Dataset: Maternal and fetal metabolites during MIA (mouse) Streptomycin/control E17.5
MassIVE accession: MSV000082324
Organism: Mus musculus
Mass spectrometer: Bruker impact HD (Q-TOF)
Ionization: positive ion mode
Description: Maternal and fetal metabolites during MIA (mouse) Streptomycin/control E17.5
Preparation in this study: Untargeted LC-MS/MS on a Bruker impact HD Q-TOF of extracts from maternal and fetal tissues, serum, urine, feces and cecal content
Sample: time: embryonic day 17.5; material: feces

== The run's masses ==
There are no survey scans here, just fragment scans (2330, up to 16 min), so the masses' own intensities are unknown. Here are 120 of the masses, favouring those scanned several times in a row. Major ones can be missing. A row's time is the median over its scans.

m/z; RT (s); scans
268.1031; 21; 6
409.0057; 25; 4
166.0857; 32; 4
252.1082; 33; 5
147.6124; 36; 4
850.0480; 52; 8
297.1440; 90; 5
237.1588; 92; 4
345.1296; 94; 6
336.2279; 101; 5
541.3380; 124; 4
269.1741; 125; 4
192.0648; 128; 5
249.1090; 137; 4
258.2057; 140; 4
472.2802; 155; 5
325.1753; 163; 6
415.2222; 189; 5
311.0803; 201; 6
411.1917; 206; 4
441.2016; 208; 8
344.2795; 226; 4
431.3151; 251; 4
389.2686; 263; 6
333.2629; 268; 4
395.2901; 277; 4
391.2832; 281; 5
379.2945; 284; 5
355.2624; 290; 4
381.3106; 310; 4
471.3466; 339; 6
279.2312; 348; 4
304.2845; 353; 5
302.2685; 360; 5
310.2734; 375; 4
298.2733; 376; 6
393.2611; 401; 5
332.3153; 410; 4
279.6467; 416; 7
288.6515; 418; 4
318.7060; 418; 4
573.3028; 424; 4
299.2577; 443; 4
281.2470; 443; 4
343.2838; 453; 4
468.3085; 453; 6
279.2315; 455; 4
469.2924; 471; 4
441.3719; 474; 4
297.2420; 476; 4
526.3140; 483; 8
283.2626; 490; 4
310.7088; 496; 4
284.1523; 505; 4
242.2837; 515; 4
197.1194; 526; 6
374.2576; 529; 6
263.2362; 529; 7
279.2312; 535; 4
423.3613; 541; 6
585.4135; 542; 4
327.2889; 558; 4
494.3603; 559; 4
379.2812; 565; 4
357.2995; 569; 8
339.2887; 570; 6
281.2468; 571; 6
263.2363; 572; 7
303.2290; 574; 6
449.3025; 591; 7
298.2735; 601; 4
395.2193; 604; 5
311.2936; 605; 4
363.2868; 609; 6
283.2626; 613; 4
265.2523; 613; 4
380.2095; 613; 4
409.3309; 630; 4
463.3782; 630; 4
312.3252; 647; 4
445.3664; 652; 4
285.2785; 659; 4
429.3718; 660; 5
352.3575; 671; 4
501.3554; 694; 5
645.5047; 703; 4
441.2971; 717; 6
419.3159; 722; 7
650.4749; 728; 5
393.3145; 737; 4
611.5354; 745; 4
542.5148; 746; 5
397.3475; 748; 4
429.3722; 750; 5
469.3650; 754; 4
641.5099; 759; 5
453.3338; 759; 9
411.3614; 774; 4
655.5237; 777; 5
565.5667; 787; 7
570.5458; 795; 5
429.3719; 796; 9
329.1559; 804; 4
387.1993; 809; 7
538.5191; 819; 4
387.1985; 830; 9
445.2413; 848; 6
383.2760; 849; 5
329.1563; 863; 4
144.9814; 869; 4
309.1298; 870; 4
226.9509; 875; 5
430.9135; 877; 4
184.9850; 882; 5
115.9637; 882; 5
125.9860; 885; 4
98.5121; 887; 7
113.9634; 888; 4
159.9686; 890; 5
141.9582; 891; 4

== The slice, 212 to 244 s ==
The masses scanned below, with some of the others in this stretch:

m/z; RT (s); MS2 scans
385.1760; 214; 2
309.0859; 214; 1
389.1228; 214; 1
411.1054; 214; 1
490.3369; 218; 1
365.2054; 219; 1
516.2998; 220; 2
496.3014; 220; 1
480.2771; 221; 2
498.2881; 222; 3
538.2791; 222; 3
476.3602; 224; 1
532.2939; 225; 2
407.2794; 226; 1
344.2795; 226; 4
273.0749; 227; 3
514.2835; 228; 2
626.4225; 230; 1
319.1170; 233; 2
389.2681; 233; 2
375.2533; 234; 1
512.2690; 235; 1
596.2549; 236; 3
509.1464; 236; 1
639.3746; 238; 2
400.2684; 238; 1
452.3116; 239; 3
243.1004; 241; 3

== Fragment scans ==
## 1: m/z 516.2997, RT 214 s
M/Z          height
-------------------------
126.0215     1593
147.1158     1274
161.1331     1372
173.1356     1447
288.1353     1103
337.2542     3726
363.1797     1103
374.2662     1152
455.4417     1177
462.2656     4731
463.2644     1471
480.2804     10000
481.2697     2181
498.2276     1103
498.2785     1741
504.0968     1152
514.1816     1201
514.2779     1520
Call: The ion is C26H46NO7S+.

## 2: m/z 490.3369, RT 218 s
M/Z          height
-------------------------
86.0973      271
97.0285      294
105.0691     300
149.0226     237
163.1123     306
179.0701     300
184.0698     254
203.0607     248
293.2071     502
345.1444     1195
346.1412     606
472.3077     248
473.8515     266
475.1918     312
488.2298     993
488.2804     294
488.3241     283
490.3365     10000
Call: Fragments with one fitting formula: 105.0691 C8H9+, 97.0285 C5H5O2+. Formula: undetermined. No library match.

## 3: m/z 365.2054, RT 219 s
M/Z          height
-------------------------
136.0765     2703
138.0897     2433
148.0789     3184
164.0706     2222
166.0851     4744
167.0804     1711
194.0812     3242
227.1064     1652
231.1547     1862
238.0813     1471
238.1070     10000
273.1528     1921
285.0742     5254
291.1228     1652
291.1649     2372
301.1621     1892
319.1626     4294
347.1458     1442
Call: Mass differences fit C2H6O to 319.1626. Formula: undetermined. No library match.

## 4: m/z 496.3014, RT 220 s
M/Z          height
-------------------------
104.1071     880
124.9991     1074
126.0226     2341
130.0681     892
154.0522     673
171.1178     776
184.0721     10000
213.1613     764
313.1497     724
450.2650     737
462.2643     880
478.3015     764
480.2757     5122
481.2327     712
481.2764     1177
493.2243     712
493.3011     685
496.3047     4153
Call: Tentatively the lipid PC 15:0 (C23H46NO8P, [M+H]+). (p = 0.58).
Peak formulas, by exact mass:
  496.3047: C23H47NO8P+ (precursor)
  184.0721: C5H15NO4P+
  124.9991: C2H6O4P+
  104.1071: C5H14NO+

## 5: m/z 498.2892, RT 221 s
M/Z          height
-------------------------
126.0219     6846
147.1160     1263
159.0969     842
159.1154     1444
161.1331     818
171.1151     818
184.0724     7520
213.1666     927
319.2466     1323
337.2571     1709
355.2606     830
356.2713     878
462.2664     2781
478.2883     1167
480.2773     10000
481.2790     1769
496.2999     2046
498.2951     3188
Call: Mass differences fit H2O to 480.2773, 2 H2O to 462.2664. Fragments with one fitting formula: 147.1160 C11H15+. Formula: undetermined. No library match. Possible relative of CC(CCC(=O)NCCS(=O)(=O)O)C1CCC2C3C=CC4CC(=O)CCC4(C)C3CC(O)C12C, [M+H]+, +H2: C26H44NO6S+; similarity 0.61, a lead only.

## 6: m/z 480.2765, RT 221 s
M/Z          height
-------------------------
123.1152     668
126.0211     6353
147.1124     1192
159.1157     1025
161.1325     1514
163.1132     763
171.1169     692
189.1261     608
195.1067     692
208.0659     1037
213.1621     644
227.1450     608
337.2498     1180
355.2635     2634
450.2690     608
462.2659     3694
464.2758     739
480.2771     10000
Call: The ion is C26H42NO5S+. (p = 1.00). Class: Steroids and steroid derivatives.
Peak formulas, by exact mass:
  480.2771: C26H42NO5S+ (precursor)
  462.2659: C26H40NO4S+
  355.2635: C24H35O2+
  227.1450: C13H23OS+
  195.1067: C11H17NS+•
  189.1261: C13H17O+
  171.1169: C13H15+
  161.1325: C12H17+
  159.1157: C12H15+
  126.0211: C2H8NO3S+

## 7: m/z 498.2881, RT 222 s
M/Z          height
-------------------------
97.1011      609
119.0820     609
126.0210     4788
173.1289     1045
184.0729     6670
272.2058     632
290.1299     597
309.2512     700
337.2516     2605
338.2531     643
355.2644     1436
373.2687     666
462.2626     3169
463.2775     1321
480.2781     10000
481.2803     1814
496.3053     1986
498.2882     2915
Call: Mass differences fit H2O to 480.2781. Fragments with one fitting formula: 97.1011 C7H13+. Formula: undetermined. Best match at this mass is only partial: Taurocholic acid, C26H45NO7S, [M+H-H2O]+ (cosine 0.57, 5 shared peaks).

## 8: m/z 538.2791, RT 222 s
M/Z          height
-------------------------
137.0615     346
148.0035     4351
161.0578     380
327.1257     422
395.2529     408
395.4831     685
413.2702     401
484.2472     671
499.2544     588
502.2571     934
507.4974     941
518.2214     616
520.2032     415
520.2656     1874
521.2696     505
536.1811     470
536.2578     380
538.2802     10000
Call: Likely formula C26H45NO7S ([M+Na]+, ion C26H45NNaO7S+). (p = 0.76). Class: Steroids and steroid derivatives.
Ranked candidates for C26H45NO7S [M+Na]+:
  taurohyocholic acid, CC(CCC(=O)NCCS(=O)(=O)O)C1CCC2C3C(O)C(O)C4CC(O)CCC4(C)C3CCC12C: 0.18
  CC(CCC(=O)NCCS(=O)(=O)O)C1CCC2C3CC(O)C4CC(O)CCC4(C)C3CC(O)C12C: 0.03
  something else: 0.79
Peak formulas, by exact mass:
  538.2802: C26H45NNaO7S+ (precursor)
  327.1257: C16H23O5S+
  161.0578: C8H10NaO2+

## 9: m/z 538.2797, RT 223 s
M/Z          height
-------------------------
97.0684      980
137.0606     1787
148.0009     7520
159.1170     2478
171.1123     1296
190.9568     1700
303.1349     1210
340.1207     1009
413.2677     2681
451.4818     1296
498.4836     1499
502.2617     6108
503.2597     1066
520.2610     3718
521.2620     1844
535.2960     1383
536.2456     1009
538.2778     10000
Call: Tentatively Taurocholic acid, CC(CCC(=O)NCCS(=O)(=O)O)C1CCC2C3C(O)CC4CC(O)CCC4(C)C3CC(O)C12C or a related isomer (C26H45NO7S, [M+Na]+).

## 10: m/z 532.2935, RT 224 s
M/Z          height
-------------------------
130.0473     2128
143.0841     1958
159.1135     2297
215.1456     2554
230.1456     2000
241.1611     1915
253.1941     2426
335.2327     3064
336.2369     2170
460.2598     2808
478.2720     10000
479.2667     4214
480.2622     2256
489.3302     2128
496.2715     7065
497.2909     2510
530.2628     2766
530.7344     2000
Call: The ion is C26H46NO8S+. This scan alone may not settle the call.

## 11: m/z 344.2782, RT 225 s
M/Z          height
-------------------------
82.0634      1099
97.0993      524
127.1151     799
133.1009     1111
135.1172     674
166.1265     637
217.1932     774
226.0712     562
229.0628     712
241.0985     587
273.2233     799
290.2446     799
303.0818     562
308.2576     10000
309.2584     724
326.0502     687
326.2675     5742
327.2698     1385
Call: The ion is C19H38NO4+. (p = 0.99).
Peak formulas, by exact mass:
  326.2675: C19H36NO3+
  308.2576: C19H34NO2+
  135.1172: C10H15+
  133.1009: C10H13+

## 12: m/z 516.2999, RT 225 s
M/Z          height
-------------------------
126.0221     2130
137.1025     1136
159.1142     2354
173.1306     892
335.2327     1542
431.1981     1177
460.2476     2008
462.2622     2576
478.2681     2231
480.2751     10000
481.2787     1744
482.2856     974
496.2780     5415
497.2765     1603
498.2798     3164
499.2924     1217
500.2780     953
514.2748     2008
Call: Best ion formula, uncertain: C26H46NO7S+. This scan alone may not settle the call.

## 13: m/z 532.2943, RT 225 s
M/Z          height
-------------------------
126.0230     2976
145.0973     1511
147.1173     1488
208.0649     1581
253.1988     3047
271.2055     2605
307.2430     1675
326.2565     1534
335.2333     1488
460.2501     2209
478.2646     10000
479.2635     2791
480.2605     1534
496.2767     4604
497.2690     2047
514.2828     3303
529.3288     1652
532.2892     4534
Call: Best ion formula, uncertain: C26H46NO8S+.

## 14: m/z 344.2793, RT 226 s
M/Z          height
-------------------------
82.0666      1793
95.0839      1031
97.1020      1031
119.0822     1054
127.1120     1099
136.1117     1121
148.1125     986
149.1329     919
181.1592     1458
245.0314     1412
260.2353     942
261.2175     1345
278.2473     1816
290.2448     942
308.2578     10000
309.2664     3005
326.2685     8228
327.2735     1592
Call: The ion is C19H38NO4+. (p = 0.98).
Peak formulas, by exact mass:
  326.2685: C19H36NO3+
  308.2578: C19H34NO2+
  278.2473: C18H32NO+
  260.2353: C18H30N+
  149.1329: C11H17+
  148.1125: C10H14N+
  136.1117: C9H14N+
  127.1120: C8H15O+

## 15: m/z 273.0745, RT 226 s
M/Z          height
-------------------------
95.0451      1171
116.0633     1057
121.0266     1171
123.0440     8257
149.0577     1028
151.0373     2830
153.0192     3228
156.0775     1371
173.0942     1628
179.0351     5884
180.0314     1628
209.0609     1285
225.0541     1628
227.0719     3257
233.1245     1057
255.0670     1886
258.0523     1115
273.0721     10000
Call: Fragments with one fitting formula: 123.0440 C7H7O2+. Formula: undetermined. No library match.

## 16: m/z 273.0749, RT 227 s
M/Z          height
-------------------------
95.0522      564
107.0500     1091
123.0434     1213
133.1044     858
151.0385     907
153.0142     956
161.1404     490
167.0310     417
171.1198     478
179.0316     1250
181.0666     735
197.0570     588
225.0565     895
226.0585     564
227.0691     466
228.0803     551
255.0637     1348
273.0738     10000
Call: Mass differences fit H2O to 255.0637, CH2O2 to 227.0691. Formula: undetermined. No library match.

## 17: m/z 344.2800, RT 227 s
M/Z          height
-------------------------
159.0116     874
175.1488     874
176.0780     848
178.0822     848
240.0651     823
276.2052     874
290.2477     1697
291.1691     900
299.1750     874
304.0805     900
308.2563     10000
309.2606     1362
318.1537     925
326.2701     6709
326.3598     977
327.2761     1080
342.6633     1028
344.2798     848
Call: The ion is C19H38NO4+. (p = 0.91).
Peak formulas, by exact mass:
  344.2798: C19H38NO4+ (precursor)
  308.2563: C19H34NO2+
  290.2477: C19H32NO+

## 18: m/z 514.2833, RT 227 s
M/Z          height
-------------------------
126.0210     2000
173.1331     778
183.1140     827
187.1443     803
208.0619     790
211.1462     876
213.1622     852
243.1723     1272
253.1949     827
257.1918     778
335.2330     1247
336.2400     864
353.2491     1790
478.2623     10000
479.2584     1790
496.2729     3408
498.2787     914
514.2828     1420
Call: Best ion formula, uncertain: C26H44NO7S+. (p = 0.89).
Ranked candidates for C26H43NO7S [M+H]+:
  7-oxo-taurodeoxycholate, CC(CCC(=O)NCCS(=O)(=O)O)C1CCC2C3C(=O)CC4CC(O)CCC4(C)C3CC(O)C12C: 0.38
  CC(CCC(=O)NCCS(=O)(=O)O)C1CCC2C3C(O)CC4CC(O)CCC4(C)C3CC(=O)C12C: 0.06
  something else: 0.56
Peak formulas, by exact mass:
  514.2828: C26H44NO7S+ (precursor)
  496.2729: C26H42NO6S+
  478.2623: C26H40NO5S+
  353.2491: C21H37O2S+
  257.1918: C15H29OS+
  253.1949: C19H25+
  213.1622: C16H21+
  126.0210: C2H8NO3S+

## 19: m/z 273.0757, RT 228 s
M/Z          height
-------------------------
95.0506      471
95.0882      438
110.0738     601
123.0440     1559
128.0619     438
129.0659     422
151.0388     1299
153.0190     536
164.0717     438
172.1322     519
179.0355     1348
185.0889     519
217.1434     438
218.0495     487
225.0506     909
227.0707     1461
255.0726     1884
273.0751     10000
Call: The ion is C15H13O5+.

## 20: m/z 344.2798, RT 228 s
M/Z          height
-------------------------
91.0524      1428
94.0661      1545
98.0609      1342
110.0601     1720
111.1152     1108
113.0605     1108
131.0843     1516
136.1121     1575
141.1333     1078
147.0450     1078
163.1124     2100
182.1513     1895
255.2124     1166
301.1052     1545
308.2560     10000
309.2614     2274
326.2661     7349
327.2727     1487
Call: The ion is C19H38NO4+.

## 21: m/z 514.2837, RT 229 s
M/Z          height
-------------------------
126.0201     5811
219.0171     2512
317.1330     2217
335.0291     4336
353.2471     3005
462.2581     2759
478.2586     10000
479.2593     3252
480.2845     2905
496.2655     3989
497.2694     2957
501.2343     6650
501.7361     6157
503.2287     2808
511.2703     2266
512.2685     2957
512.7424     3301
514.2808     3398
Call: Best ion formula, uncertain: C26H44NO7S+. Much of the strong signal is not assigned to this ion.

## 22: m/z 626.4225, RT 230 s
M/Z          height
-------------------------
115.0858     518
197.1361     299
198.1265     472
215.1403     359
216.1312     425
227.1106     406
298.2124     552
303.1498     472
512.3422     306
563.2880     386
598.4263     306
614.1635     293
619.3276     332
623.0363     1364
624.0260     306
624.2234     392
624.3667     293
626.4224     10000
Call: Mass differences fit CO to 598.4263. Fragments with one fitting formula: 115.0858 C5H11N2O+. Formula: undetermined. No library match.

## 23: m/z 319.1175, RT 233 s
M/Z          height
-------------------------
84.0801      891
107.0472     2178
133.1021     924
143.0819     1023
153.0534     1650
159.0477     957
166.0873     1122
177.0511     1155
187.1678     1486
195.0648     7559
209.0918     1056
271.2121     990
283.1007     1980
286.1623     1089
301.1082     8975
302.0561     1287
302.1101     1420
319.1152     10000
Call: Best ion formula, uncertain: C17H19O6+.

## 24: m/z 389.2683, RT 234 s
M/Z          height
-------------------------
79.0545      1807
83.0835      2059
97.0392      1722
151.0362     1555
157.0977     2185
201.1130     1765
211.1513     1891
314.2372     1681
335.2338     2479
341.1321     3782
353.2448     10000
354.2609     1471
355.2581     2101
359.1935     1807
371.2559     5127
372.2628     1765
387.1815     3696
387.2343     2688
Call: Likely formula C24H36O4 ([M+H]+, ion C24H37O4+). Much of the strong signal is not assigned to this ion.

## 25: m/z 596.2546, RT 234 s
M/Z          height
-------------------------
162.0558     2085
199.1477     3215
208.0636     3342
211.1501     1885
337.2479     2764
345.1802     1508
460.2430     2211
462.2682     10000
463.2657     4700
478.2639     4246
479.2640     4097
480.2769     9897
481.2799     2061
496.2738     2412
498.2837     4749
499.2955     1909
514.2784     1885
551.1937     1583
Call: Best ion formula, uncertain: C26H46NO10S2+. (p = 0.65).
Ranked candidates for C26H45NO10S2 [M+H]+:
  3-Sulfocholyltaurine, CC(CCC(=O)NCCS(=O)(=O)O)C1CCC2C3C(O)CC4CC(OS(=O)(=O)O)CCC4(C)C3CC(O)C12C: 0.15
  CC(CCC(=O)NCCS(=O)(=O)O)C1CCC2C3C(OS(=O)(=O)O)CC4CC(O)CCC4(C)C3CC(O)C12C: 0.04
  CC(CCC(=O)NCCS(=O)(=O)O)C1CCC2C3C(OS(=O)(=O)O)C(O)C4CC(O)CCC4(C)C3CCC12C: 0.04
  something else: 0.77
Peak formulas, by exact mass:
  551.1937: C24H39O10S2+
  499.2955: C26H45NO6S+•
  480.2769: C22H42NO10+
  211.1501: C13H23S+
  208.0636: C7H14NO4S+
  199.1477: C15H19+

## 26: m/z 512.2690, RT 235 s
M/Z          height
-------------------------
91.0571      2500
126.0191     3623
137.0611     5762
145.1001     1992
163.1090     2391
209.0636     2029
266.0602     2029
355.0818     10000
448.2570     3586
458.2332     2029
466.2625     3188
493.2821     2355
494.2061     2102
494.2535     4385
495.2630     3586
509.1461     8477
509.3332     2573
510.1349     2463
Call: Mass differences fit CH2O2 to 466.2625. Fragments with one fitting formula: 145.1001 C11H13+. Formula: undetermined. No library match.

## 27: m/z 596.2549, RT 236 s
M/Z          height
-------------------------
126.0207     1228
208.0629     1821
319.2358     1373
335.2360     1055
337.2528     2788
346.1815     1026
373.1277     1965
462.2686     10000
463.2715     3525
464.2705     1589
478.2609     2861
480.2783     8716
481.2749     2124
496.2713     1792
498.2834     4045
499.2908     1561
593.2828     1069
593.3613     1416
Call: Tentatively 3-Sulfocholyltaurine, CC(CCC(=O)NCCS(=O)(=O)O)C1CCC2C3C(O)CC4CC(OS(=O)(=O)O)CCC4(C)C3CC(O)C12C or a related isomer (C26H45NO10S2, [M+H]+). (p = 0.51). Class: Steroids and steroid derivatives.
Ranked candidates for C26H45NO10S2 [M+H]+:
  3-Sulfocholyltaurine, CC(CCC(=O)NCCS(=O)(=O)O)C1CCC2C3C(O)CC4CC(OS(=O)(=O)O)CCC4(C)C3CC(O)C12C: 0.22
  CC(CCC(=O)NCCS(=O)(=O)O)C1CCC2C3C(OS(=O)(=O)O)CC4CC(O)CCC4(C)C3CC(O)C12C: 0.07
  CC(CCC(=O)NCCS(=O)(=O)O)C1CCC2C3C(OS(=O)(=O)O)C(O)C4CC(O)CCC4(C)C3CCC12C: 0.03
  something else: 0.68
Peak formulas, by exact mass:
  499.2908: C26H43O9+
  496.2713: C26H42NO6S+
  478.2609: C22H40NO10+
  337.2528: C24H33O+
  335.2360: C24H31O+
  208.0629: C7H14NO4S+
  126.0207: C2H8NO3S+

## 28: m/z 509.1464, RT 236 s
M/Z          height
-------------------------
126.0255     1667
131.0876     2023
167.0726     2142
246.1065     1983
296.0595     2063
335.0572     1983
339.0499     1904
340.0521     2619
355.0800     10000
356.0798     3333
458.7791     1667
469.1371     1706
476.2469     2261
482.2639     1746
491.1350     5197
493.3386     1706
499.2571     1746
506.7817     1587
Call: Mass differences fit H2O to 491.1350. Formula: undetermined. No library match.

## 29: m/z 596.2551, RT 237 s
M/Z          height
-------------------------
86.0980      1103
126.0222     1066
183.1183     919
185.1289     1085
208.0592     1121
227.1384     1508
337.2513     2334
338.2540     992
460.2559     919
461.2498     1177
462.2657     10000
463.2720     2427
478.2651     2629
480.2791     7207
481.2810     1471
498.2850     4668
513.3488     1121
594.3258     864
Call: Likely formula C26H45NO10S2 ([M+H]+, ion C26H46NO10S2+). (p = 0.81). Class: Steroids and steroid derivatives.
Ranked candidates for C26H45NO10S2 [M+H]+:
  3-Sulfocholyltaurine, CC(CCC(=O)NCCS(=O)(=O)O)C1CCC2C3C(O)CC4CC(OS(=O)(=O)O)CCC4(C)C3CC(O)C12C: 0.20
  CC(CCC(=O)NCCS(=O)(=O)O)C1CCC2C3C(OS(=O)(=O)O)CC4CC(O)CCC4(C)C3CC(O)C12C: 0.05
  CC(CCC(=O)NCCS(=O)(=O)O)C1CCC2C3C(OS(=O)(=O)O)C(O)C4CC(O)CCC4(C)C3CCC12C: 0.03
  something else: 0.72
Peak formulas, by exact mass:
  337.2513: C24H33O+
  208.0592: C10H10NO4+
  126.0222: C2H8NO3S+

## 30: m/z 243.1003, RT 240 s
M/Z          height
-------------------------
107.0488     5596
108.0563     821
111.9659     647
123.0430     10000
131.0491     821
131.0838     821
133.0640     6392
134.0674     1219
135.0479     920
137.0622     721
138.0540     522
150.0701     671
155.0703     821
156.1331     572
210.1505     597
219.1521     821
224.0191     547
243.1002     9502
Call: Likely formula C15H14O3 ([M+H]+, ion C15H15O3+). This scan alone may not settle the call. (p = 0.72).
Ranked candidates for C15H14O3 [M+H]+:
  Equol, Oc1ccc(C2COc3cc(O)ccc3C2)cc1: 0.29
  3-(3-hydroxyphenyl)-3,4-dihydro-2H-1-benzopyran-7-ol, Oc1cccc(C2COc3cc(O)ccc3C2)c1: 0.11
  2-(2-hydroxyphenyl)-3,4-dihydro-2H-chromen-7-ol, Oc1ccc2c(c1)OC(c1ccccc1O)CC2: 0.03
  something else: 0.57
Peak formulas, by exact mass:
  243.1002: C15H15O3+ (precursor)
  155.0703: C8H11O3+
  133.0640: C9H9O+
  131.0491: C9H7O+
  123.0430: C7H7O2+
  107.0488: C7H7O+

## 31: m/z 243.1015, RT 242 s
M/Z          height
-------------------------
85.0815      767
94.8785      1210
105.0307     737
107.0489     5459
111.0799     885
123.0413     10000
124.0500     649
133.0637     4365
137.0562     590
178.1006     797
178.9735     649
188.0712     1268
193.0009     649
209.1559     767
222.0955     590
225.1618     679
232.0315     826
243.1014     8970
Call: The ion is C15H15O3+. This scan alone may not settle the call.

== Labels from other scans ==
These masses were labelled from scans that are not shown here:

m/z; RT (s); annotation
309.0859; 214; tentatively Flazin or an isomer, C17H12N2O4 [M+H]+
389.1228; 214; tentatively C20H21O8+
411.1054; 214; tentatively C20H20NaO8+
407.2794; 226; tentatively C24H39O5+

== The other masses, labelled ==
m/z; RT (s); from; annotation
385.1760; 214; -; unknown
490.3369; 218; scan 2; unknown
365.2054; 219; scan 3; unknown
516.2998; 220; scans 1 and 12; probably C26H46NO7S+
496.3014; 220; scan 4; tentatively PC 15:0, C23H46NO8P [M+H]+
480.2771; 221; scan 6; C26H42NO5S+
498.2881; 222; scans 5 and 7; unknown
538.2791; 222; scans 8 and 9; tentatively Taurocholic acid or an isomer, C26H45NO7S [M+Na]+
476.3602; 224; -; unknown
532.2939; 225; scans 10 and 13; probably C26H46NO8S+
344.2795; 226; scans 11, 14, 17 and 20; C19H38NO4+
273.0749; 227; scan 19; probably C15H13O5+
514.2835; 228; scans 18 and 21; tentatively C26H44NO7S+
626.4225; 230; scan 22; unknown
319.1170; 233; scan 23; tentatively C17H19O6+
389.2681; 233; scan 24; probably C24H36O4 [M+H]+ (the spectrum may be mixed)
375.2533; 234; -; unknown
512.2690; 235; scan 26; unknown
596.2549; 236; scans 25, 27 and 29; tentatively 3-Sulfocholyltaurine or an isomer, C26H45NO10S2 [M+H]+
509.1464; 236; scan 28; unknown
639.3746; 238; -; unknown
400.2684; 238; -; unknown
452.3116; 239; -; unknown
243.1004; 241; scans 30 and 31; probably C15H14O3 [M+H]+